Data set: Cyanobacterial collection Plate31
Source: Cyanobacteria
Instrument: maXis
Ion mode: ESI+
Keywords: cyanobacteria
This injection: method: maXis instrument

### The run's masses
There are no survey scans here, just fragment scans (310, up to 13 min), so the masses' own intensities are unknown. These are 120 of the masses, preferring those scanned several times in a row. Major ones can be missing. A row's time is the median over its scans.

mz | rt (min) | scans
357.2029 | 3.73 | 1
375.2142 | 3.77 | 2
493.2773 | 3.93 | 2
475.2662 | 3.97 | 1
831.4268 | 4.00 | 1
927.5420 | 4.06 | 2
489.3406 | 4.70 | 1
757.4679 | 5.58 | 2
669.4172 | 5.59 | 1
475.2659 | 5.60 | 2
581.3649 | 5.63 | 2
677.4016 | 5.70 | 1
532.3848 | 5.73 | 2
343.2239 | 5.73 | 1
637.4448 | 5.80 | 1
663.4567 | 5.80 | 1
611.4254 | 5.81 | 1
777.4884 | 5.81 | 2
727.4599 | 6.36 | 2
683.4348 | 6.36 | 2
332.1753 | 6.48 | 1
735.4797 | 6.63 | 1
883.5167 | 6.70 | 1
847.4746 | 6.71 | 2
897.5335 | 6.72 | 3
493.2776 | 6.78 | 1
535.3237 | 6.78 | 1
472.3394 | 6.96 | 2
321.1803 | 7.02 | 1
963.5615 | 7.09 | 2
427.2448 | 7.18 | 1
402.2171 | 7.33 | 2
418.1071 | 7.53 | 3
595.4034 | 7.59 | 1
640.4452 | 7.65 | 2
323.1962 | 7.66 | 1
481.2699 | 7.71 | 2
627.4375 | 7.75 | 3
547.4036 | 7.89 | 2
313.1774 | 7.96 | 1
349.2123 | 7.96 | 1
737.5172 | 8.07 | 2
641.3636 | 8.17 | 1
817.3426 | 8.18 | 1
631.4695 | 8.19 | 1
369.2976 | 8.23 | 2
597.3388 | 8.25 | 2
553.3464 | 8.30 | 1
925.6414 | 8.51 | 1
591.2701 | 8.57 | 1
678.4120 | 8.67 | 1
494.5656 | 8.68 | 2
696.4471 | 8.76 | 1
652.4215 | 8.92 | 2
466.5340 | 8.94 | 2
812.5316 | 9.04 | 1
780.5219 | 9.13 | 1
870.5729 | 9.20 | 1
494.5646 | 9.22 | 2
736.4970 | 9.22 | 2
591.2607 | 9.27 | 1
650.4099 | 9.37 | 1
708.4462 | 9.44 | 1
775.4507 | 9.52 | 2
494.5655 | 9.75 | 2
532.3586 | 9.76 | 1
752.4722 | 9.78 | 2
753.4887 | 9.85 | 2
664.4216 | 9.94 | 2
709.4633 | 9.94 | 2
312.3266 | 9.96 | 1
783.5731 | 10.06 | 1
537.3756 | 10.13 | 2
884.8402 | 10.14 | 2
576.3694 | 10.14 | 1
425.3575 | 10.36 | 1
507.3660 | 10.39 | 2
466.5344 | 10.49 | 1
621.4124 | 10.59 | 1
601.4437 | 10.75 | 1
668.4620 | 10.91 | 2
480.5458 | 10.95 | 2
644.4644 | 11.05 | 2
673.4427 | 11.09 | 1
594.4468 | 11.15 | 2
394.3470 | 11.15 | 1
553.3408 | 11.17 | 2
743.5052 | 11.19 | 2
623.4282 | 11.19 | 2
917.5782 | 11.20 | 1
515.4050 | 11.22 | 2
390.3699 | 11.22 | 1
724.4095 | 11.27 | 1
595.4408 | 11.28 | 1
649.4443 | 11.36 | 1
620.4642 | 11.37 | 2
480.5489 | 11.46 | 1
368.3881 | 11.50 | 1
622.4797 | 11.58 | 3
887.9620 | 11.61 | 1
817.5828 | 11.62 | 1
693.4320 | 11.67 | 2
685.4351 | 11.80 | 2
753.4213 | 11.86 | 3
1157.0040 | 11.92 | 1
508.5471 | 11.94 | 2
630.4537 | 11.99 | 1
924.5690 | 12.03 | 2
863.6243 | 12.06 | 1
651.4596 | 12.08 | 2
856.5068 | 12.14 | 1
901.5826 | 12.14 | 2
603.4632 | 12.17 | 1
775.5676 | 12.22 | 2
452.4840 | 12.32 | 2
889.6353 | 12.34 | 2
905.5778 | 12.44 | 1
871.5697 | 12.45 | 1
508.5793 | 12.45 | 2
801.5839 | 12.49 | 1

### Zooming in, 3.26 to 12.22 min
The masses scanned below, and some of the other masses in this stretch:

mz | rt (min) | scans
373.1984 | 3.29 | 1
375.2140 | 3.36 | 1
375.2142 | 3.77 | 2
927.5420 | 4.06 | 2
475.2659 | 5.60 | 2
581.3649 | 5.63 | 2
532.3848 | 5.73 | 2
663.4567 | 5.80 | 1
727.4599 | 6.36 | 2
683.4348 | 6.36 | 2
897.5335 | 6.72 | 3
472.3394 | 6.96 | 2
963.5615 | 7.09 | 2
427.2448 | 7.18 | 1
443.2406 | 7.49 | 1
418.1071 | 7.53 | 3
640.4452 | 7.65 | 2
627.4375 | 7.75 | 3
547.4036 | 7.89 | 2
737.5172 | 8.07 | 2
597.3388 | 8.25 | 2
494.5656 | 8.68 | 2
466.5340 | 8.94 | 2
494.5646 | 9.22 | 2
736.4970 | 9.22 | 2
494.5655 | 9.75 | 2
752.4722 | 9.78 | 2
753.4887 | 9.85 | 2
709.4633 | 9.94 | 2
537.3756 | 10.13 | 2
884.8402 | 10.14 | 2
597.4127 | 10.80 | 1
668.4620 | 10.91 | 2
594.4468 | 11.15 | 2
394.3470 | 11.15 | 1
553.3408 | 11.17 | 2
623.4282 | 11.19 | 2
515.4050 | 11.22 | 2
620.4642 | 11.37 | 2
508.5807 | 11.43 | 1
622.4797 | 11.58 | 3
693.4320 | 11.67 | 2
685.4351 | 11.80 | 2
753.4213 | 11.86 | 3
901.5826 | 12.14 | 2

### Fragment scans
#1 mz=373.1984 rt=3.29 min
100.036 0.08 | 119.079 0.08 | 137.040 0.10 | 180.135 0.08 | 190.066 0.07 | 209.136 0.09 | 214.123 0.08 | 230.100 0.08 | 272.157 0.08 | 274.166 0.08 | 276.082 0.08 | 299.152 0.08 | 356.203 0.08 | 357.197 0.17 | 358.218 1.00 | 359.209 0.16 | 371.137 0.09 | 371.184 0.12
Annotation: Ion formula probably C20H30NaO5+. Some main peaks are unassigned, so the spectrum may be mixed.

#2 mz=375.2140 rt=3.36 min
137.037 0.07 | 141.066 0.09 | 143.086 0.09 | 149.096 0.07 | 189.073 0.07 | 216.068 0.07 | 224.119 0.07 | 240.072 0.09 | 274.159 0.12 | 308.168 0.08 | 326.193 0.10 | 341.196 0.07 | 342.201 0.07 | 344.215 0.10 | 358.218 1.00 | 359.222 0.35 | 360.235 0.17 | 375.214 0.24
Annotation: Ion formula probably C20H32NaO5+. Some main peaks are unassigned, so the spectrum may be mixed.

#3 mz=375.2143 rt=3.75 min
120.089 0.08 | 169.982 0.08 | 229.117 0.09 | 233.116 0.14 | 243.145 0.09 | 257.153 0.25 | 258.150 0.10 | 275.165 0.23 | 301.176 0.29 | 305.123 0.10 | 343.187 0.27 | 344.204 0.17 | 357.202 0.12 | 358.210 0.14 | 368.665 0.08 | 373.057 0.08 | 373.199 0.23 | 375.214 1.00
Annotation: Ion formula probably C20H32NaO5+. A better scan would help confirm this.

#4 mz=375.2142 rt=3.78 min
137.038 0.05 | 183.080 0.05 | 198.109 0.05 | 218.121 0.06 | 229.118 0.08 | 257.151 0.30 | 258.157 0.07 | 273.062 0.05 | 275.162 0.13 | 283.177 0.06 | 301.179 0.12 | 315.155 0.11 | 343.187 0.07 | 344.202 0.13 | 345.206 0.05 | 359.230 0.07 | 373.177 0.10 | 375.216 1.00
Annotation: Ion formula probably C20H32NaO5+.

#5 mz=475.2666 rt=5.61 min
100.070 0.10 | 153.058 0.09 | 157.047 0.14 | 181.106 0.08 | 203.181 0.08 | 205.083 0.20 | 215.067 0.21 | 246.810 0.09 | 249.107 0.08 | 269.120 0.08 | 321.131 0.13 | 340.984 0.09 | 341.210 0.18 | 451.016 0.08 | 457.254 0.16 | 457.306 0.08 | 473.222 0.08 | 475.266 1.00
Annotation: Ion formula probably C25H40NaO7+.
Annotated peaks:
- 475.266 C25H40NaO7+ (precursor)
- 457.254 C25H38NaO6+ (H2O lost)
- 249.107 C12H18NaO4+
- 215.067 C11H12NaO3+
- 205.083 C10H14NaO3+
- 203.181 C15H23+
- 181.106 C7H17O5+
- 157.047 C5H10NaO4+

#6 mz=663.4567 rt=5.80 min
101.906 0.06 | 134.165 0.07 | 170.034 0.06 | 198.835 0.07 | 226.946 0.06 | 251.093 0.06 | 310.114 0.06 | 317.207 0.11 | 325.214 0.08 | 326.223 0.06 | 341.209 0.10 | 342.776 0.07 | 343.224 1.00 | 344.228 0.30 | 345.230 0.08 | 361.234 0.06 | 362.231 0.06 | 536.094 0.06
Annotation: Ion formula probably C40H64NaO6+.
Annotated peaks:
- 317.207 C18H30NaO3+
- 251.093 C13H15O5+

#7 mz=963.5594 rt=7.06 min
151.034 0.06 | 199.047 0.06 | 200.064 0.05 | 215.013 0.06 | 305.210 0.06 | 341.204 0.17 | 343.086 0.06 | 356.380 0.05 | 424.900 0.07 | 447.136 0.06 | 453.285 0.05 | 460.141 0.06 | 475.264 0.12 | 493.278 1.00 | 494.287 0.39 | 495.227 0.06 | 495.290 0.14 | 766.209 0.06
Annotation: Ion formula probably C50H84NaO16+. A better scan would help confirm this.

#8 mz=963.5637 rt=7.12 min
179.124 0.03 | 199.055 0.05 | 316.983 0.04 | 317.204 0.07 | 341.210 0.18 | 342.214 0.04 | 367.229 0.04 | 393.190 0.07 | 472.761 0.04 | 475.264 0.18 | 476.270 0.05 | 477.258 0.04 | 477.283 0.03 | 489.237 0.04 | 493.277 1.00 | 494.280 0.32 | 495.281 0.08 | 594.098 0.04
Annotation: Ion formula probably C50H84NaO16+.

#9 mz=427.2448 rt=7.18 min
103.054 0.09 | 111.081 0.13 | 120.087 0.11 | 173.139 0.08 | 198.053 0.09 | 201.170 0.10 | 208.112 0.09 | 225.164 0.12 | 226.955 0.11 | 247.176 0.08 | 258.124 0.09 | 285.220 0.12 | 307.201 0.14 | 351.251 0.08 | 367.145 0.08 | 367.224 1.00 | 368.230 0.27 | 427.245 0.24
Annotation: Ion formula probably C24H36NaO5+.
Annotated peaks:
- 427.245 C24H36NaO5+ (precursor)
- 367.224 C22H32NaO3+ (C2H4O2 lost)
- 307.201 C20H28NaO+ (C4H8O4 lost)
- 225.164 C17H21+
- 111.081 C7H11O+
- 103.054 C8H7+

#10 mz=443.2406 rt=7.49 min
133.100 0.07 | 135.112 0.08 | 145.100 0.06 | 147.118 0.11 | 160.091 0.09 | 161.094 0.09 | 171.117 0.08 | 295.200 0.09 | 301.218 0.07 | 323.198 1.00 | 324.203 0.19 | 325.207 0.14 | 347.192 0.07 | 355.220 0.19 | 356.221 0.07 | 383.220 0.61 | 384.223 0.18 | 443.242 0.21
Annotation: Ion formula probably C24H36NaO6+.
Annotated peaks:
- 443.242 C24H36NaO6+ (precursor)
- 383.220 C22H32NaO4+ (C2H4O2 lost)
- 301.218 C20H29O2+ (C4H7NaO4 lost)
- 171.117 C13H15+
- 161.094 C9H14NaO+
- 147.118 C11H15+
- 133.100 C10H13+

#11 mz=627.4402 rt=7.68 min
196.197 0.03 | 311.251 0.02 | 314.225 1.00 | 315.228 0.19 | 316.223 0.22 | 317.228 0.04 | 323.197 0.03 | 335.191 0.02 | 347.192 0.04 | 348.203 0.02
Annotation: The ion is C40H60NaO4+. A better scan would help confirm this.

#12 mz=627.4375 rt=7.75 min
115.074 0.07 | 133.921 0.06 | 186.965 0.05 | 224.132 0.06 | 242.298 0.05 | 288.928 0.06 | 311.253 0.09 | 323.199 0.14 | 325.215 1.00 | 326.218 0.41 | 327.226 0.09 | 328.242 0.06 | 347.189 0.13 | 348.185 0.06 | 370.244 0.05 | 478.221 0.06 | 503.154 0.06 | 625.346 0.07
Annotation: The ion is C40H60NaO4+. A better scan would help confirm this.
Annotated peaks:
- 311.253 C17H36NaO3+
- 115.074 C6H11O2+

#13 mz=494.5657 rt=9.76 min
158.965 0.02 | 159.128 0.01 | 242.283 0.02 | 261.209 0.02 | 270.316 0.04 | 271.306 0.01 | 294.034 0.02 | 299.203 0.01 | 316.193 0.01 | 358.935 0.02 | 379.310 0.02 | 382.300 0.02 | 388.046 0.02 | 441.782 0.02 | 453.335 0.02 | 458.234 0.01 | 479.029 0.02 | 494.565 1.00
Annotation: Ion formula probably C34H72N+.

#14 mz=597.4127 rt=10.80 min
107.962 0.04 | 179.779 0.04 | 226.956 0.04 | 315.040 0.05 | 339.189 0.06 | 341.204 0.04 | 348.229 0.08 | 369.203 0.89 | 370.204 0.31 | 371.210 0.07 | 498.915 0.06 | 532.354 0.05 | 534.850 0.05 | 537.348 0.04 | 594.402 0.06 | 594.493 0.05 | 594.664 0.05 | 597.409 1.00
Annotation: Ion formula probably C35H58NaO6+.
Annotated peaks:
- 597.409 C35H58NaO6+ (precursor)
- 369.203 C21H30NaO4+

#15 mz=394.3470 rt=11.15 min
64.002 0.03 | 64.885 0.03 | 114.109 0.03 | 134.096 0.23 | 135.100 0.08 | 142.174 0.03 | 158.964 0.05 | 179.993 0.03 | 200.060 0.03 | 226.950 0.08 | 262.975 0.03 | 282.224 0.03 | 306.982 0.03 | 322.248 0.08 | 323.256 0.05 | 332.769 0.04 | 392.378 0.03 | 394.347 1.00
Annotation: Ion formula probably C28H44N+. This spectrum alone may not be enough to confirm it.

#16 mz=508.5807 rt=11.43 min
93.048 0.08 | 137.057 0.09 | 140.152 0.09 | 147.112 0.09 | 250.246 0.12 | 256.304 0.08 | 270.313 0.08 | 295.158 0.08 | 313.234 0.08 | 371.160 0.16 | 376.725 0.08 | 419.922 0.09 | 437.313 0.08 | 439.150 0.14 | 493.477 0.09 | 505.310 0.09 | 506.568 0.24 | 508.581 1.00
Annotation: Ion formula probably C35H74N+.

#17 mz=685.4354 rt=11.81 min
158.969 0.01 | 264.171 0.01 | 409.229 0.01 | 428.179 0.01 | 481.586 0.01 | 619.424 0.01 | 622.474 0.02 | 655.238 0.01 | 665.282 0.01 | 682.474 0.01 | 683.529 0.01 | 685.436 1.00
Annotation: The ion is C42H63NaO4P+. Another ion of the same compound would help confirm this.

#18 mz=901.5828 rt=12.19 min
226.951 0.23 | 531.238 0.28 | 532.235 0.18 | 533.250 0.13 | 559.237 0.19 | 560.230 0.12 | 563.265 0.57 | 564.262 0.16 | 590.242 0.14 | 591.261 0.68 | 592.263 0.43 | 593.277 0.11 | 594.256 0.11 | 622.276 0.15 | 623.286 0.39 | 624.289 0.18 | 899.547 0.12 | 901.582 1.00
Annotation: Ion formula probably C56H77N4O6+.
Annotated peaks:
- 901.582 C56H77N4O6+ (precursor)
- 623.286 C36H39N4O6+
- 594.256 C35H36N3O6+
- 593.277 C35H37N4O5+
- 591.261 C35H35N4O5+
- 563.265 C34H35N4O4+
- 559.237 C34H31N4O4+
- 531.238 C33H31N4O3+
Candidates for C56H76N4O6 [M+H]+, with the chance of each:
- 0.19 C=CC1=C(C)C2=NC1=CC1=NC(=CC3=C(C)C4=C(O)C(OC)(C(=O)OC)C(=C5NC(=C2)C(C)C5CCC(=O)OCC=C(C)CCCC(C)CCCC(C)CCCC(C)C)C4=N3)C(CC)=C1C
- 0.81 none of these

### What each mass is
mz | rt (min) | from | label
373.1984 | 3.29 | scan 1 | tentatively C20H30NaO5+ (the spectrum may be mixed)
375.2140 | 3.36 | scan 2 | tentatively C20H32NaO5+ (the spectrum may be mixed)
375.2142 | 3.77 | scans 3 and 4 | tentatively C20H32NaO5+
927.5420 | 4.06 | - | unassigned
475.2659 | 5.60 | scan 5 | tentatively C25H40NaO7+
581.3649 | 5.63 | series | probably an ethoxylated polymer, in a series with steps of C2H4O
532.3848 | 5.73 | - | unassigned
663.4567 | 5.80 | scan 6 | tentatively C40H64NaO6+
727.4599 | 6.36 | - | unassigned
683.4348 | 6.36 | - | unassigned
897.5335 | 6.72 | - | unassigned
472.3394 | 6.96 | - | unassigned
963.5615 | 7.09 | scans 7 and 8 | tentatively C50H84NaO16+
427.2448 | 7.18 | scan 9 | tentatively C24H36NaO5+
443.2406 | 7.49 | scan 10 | tentatively C24H36NaO6+
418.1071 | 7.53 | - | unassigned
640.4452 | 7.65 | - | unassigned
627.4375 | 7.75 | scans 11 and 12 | probably C40H60NaO4+
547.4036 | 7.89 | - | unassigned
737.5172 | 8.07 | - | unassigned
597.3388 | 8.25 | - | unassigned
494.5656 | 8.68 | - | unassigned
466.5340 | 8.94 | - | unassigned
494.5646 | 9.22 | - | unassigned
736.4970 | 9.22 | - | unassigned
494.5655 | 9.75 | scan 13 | tentatively C34H72N+
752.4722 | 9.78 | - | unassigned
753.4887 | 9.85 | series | probably an ethoxylated polymer, in a series with steps of C2H4O
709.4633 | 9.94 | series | probably an ethoxylated polymer, in a series with steps of C2H4O
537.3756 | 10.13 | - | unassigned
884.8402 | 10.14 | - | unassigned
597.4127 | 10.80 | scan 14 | tentatively C35H58NaO6+
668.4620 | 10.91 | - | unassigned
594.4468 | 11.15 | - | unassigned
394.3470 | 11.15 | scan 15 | tentatively C28H44N+
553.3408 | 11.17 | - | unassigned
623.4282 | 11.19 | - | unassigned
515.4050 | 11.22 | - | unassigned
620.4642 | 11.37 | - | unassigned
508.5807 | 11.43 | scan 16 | tentatively C35H74N+
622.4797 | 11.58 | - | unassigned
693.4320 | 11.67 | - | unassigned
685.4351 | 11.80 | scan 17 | probably C42H63NaO4P+
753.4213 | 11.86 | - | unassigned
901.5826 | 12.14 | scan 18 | tentatively C56H77N4O6+